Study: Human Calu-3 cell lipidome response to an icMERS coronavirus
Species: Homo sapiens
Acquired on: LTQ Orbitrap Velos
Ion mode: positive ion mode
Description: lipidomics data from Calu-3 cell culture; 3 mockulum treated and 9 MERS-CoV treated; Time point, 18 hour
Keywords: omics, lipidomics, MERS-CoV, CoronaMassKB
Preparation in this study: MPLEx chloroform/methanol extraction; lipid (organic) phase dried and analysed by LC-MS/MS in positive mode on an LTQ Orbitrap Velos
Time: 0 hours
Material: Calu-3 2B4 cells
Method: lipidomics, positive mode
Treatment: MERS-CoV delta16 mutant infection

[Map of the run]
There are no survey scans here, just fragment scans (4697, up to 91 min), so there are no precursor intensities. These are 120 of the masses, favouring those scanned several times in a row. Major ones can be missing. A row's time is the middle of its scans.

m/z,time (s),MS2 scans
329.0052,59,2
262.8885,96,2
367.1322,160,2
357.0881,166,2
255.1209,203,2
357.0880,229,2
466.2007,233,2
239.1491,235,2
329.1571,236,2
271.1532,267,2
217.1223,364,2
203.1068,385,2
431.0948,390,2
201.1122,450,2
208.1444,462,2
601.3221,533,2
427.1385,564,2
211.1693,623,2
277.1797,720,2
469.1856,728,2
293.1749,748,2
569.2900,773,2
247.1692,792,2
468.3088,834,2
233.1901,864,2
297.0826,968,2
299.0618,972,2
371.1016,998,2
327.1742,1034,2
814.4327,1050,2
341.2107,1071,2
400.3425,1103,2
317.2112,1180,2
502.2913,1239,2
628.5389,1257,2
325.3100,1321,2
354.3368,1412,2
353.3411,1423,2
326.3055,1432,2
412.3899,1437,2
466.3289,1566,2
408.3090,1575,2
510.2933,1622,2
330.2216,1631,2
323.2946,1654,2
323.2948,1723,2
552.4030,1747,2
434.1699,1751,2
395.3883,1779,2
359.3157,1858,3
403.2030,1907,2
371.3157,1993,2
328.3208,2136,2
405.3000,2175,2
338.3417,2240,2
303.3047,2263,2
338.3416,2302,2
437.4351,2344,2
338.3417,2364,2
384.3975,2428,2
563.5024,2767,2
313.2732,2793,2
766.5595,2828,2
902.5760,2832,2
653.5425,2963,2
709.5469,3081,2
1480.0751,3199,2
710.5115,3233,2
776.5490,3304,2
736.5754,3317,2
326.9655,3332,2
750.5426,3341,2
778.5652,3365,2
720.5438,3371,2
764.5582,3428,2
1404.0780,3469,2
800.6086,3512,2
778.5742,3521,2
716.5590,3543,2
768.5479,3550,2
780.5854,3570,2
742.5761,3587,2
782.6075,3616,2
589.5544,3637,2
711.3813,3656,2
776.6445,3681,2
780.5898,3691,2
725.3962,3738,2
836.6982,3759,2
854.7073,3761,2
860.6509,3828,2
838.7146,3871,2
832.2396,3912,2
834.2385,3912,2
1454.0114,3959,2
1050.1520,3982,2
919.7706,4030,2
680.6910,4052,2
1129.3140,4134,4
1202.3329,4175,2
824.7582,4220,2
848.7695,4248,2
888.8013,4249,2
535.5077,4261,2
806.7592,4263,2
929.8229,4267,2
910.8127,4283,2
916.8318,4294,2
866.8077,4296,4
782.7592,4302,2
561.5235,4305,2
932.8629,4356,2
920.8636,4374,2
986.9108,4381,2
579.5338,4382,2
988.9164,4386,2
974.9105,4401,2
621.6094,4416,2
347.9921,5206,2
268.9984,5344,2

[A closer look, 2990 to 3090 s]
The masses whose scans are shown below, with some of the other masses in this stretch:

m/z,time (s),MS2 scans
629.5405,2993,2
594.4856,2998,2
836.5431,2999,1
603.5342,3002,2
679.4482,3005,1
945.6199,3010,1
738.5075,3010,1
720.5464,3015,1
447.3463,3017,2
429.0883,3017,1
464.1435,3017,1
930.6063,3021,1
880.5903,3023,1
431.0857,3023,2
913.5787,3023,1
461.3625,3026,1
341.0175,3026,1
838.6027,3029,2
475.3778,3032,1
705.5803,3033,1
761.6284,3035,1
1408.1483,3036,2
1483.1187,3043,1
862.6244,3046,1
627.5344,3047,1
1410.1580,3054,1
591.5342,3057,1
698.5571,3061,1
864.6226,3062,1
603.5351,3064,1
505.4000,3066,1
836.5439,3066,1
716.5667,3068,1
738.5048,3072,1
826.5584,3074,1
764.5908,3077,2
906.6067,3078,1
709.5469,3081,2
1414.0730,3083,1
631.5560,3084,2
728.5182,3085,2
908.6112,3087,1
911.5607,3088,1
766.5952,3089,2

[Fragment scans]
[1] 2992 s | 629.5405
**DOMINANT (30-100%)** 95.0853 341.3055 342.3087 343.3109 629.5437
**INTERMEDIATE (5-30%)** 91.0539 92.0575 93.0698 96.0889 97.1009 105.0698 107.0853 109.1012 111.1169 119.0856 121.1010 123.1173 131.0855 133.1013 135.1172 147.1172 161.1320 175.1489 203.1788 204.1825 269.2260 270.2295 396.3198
Fragments with one fitting formula: 161.1320 C12H17+, 147.1172 C11H15+, 135.1172 C10H15+, 133.1013 C10H13+, 131.0855 C10H11+, 123.1173 C9H15+, 121.1010 C9H13+, 119.0856 C9H11+, 111.1169 C8H15+, 109.1012 C8H13+, 107.0853 C8H11+, 105.0698 C8H9+, 97.1009 C7H13+, 95.0853 C7H11+, 93.0698 C7H9+, 91.0539 C7H7+.

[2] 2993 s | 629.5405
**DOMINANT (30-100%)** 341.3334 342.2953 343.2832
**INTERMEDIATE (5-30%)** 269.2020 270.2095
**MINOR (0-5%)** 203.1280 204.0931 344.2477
Tentative composition C41H71O4+. The selected precursor is its M+2 isotope peak.

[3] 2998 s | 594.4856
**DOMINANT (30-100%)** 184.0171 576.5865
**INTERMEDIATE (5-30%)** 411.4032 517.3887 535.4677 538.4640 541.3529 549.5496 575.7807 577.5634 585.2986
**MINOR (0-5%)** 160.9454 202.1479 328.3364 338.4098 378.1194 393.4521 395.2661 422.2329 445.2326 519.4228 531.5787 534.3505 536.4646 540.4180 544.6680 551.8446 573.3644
Ion formula C32H69NO6P+; adduct and structure open. This scan alone may not settle the call.

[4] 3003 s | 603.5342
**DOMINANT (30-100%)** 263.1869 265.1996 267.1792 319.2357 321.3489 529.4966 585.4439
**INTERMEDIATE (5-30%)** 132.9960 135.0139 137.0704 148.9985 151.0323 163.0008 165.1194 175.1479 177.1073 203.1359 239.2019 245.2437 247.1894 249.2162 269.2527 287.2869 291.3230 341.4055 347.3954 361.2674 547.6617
Tentative composition C39H71O4+.

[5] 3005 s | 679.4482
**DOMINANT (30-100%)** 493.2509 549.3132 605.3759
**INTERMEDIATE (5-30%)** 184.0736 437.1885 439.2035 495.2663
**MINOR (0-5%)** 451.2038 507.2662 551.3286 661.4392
Ranked ion formulas (unconfirmed): C42H64O5P+, score 0.42; C32H63N4O11+, score 0.09.

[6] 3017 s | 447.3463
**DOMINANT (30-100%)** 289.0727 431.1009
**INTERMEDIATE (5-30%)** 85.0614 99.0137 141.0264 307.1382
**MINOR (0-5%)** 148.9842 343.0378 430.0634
Tentative composition C28H47O4+. Much of the strong signal is not assigned to this ion.

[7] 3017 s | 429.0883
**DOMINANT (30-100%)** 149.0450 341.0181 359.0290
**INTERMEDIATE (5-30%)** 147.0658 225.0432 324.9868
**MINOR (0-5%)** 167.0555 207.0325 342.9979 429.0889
Likely siloxane background ion. (p = 0.95)

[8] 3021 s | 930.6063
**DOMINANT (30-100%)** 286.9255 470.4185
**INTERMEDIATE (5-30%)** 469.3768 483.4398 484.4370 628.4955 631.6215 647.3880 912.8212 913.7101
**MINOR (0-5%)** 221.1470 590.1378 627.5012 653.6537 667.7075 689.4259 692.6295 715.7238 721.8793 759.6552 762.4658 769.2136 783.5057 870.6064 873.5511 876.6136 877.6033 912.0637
Tentative composition C49H89NO13P+. Much of the strong signal is not assigned to this ion.

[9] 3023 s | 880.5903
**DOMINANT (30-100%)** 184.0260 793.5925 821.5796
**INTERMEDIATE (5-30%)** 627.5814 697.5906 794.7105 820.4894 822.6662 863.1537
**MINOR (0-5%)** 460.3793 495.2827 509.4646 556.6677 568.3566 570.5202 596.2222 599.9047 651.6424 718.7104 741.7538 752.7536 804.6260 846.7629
Tentative composition C45H87NO13P+. This scan alone may not settle the call. (p = 0.72).
Assigned peaks: 627.5814: C39H80O3P+; 697.5906: C42H82O5P+; 793.5925: C43H86O10P+ (C2HNO3 lost)

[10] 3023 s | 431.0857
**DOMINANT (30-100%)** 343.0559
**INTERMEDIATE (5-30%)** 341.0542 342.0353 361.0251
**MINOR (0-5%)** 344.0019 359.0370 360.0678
Ranked ion formulas (unconfirmed): C14H25O11P2+, score 0.13.

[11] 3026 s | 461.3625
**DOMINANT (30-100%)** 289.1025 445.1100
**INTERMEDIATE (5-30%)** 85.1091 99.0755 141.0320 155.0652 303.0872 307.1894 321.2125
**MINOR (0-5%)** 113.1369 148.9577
Ion formula C29H49O4+; adduct and structure open. This scan alone may not settle the call. Much of the strong signal is not assigned to this ion.

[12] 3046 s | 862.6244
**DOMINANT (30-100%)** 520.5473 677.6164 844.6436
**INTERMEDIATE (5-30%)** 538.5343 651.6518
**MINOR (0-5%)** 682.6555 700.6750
Ion formula C46H88NO13+; adduct and structure open. This scan alone may not settle the call.

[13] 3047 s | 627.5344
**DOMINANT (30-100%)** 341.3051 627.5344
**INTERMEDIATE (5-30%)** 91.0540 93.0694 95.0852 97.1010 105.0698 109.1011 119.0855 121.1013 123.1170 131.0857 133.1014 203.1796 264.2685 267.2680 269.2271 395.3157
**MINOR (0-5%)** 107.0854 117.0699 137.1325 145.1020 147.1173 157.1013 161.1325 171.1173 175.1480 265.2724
Tentative composition C41H71O4+.
Assigned peaks: 91.0540: C7H7+; 93.0694: C7H9+; 95.0852: C7H11+; 97.1010: C7H13+; 105.0698: C8H9+; 107.0854: C8H11+; 109.1011: C8H13+; 117.0699: C9H9+; 119.0855: C9H11+; 121.1013: C9H13+; 123.1170: C9H15+; 131.0857: C10H11+; 133.1014: C10H13+; 147.1173: C11H15+; 171.1173: C13H15+; 203.1796: C15H23+; 267.2680: C18H35O+; 269.2271: C20H29+; 341.3051: C21H41O3+; 395.3157: C24H43O4+; 627.5344: C41H71O4+ (precursor)

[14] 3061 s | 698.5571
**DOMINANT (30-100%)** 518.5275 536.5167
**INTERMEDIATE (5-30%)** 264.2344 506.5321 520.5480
Tentative composition C40H76NO8+. This scan alone may not settle the call. (p = 0.71).
Assigned peaks: 518.5275: C35H68NO+

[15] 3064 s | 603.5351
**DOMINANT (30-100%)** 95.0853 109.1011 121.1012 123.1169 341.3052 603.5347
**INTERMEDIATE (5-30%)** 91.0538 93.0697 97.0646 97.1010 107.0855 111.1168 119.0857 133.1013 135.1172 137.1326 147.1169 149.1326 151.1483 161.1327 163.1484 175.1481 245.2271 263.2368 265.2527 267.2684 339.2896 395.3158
C39H71O4+; most likely C39H72O5 as [M+H-H2O]+. No structure assigned. (p = 0.90). Likely class: Glycerolipids.
Assigned peaks: 91.0538: C7H7+; 93.0697: C7H9+; 95.0853: C7H11+; 97.0646: C6H9O+; 97.1010: C7H13+; 107.0855: C8H11+; 109.1011: C8H13+; 111.1168: C8H15+; 119.0857: C9H11+; 121.1012: C9H13+; 123.1169: C9H15+; 133.1013: C10H13+; 135.1172: C10H15+; 137.1326: C10H17+; 147.1169: C11H15+; 149.1326: C11H17+; 151.1483: C11H19+; 161.1327: C12H17+; 163.1484: C12H19+; 175.1481: C13H19+; 245.2271: C18H29+; 263.2368: C18H31O+; 265.2527: C18H33O+; 267.2684: C18H35O+; 339.2896: C21H39O3+; 341.3052: C21H41O3+; 395.3158: C24H43O4+; 603.5347: C39H71O4+ (precursor)

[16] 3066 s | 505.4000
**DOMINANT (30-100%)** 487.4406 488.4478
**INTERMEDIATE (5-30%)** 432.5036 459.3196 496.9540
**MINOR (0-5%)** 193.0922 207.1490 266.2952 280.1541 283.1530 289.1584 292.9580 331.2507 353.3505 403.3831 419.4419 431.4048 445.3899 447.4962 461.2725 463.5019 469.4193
Ion formula C30H53N2O4+; adduct and structure open. This scan alone may not settle the call. Much of the strong signal is not assigned to this ion.

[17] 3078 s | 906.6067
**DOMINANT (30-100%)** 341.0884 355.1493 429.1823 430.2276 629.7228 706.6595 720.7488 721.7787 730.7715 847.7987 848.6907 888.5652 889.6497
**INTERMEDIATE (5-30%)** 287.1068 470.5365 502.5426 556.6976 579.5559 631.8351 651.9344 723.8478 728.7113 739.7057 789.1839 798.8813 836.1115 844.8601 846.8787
Tentative composition C47H89NO13P+. This scan alone may not settle the call. Much of the strong signal is not assigned to this ion.

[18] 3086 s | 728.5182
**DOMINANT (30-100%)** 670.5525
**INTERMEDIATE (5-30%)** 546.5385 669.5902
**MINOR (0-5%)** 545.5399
Ion formula C38H76NNaO8P+; adduct and structure open. This scan alone may not settle the call. Much of the strong signal is not assigned to this ion.

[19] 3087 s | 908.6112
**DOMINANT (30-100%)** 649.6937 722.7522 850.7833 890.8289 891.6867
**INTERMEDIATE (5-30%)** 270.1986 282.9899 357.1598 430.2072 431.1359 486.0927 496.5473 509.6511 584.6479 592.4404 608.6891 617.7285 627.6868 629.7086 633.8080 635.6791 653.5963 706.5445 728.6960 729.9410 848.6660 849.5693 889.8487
Tentative composition C47H89NO13P+. The selected precursor is its M+2 isotope peak.

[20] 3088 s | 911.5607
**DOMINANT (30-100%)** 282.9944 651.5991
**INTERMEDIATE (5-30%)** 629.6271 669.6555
Probably PI 38:3, C47H85O13P, as [M+Na]+. This scan alone may not settle the call. (p = 0.88)

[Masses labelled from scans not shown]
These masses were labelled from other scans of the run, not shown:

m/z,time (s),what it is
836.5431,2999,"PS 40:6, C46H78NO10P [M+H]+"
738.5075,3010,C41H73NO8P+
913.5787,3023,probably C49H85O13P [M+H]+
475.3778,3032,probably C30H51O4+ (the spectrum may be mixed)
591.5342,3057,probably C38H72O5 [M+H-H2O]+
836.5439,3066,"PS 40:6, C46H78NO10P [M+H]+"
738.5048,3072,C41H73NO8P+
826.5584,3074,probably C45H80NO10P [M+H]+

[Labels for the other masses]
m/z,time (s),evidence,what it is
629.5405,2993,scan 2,perhaps an isotope peak of C41H71O4+
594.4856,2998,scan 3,probably C32H69NO6P+
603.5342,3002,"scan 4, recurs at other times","tentatively C39H71O4+ (perhaps background, or a peak's tail)"
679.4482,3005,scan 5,unassigned
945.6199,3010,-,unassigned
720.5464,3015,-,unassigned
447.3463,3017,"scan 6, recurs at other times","tentatively C28H47O4+ (the spectrum may be mixed) (perhaps background, or a peak's tail)"
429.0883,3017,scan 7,probably a siloxane background ion
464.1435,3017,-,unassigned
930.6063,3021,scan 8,tentatively C49H89NO13P+ (the spectrum may be mixed)
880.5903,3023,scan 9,tentatively C45H87NO13P+
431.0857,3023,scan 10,unassigned
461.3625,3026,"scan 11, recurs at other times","probably C29H49O4+ (the spectrum may be mixed) (perhaps background, or a peak's tail)"
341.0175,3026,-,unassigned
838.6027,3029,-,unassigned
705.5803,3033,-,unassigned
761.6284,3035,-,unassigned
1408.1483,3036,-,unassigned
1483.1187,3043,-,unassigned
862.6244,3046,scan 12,probably C46H88NO13+
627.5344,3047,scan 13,tentatively C41H71O4+
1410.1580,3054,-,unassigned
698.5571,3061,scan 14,tentatively C40H76NO8+
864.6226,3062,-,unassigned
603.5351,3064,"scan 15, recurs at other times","probably C39H72O5 [M+H-H2O]+ (perhaps background, or a peak's tail)"
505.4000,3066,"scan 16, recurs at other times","probably C30H53N2O4+ (the spectrum may be mixed) (perhaps background, or a peak's tail)"
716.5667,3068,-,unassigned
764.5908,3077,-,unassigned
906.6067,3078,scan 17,tentatively C47H89NO13P+ (the spectrum may be mixed)
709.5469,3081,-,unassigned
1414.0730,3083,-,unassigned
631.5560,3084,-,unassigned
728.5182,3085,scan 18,probably C38H76NNaO8P+ (the spectrum may be mixed)
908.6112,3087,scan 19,perhaps an isotope peak of C47H89NO13P+
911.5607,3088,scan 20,"likely PI 38:3, C47H85O13P [M+Na]+"
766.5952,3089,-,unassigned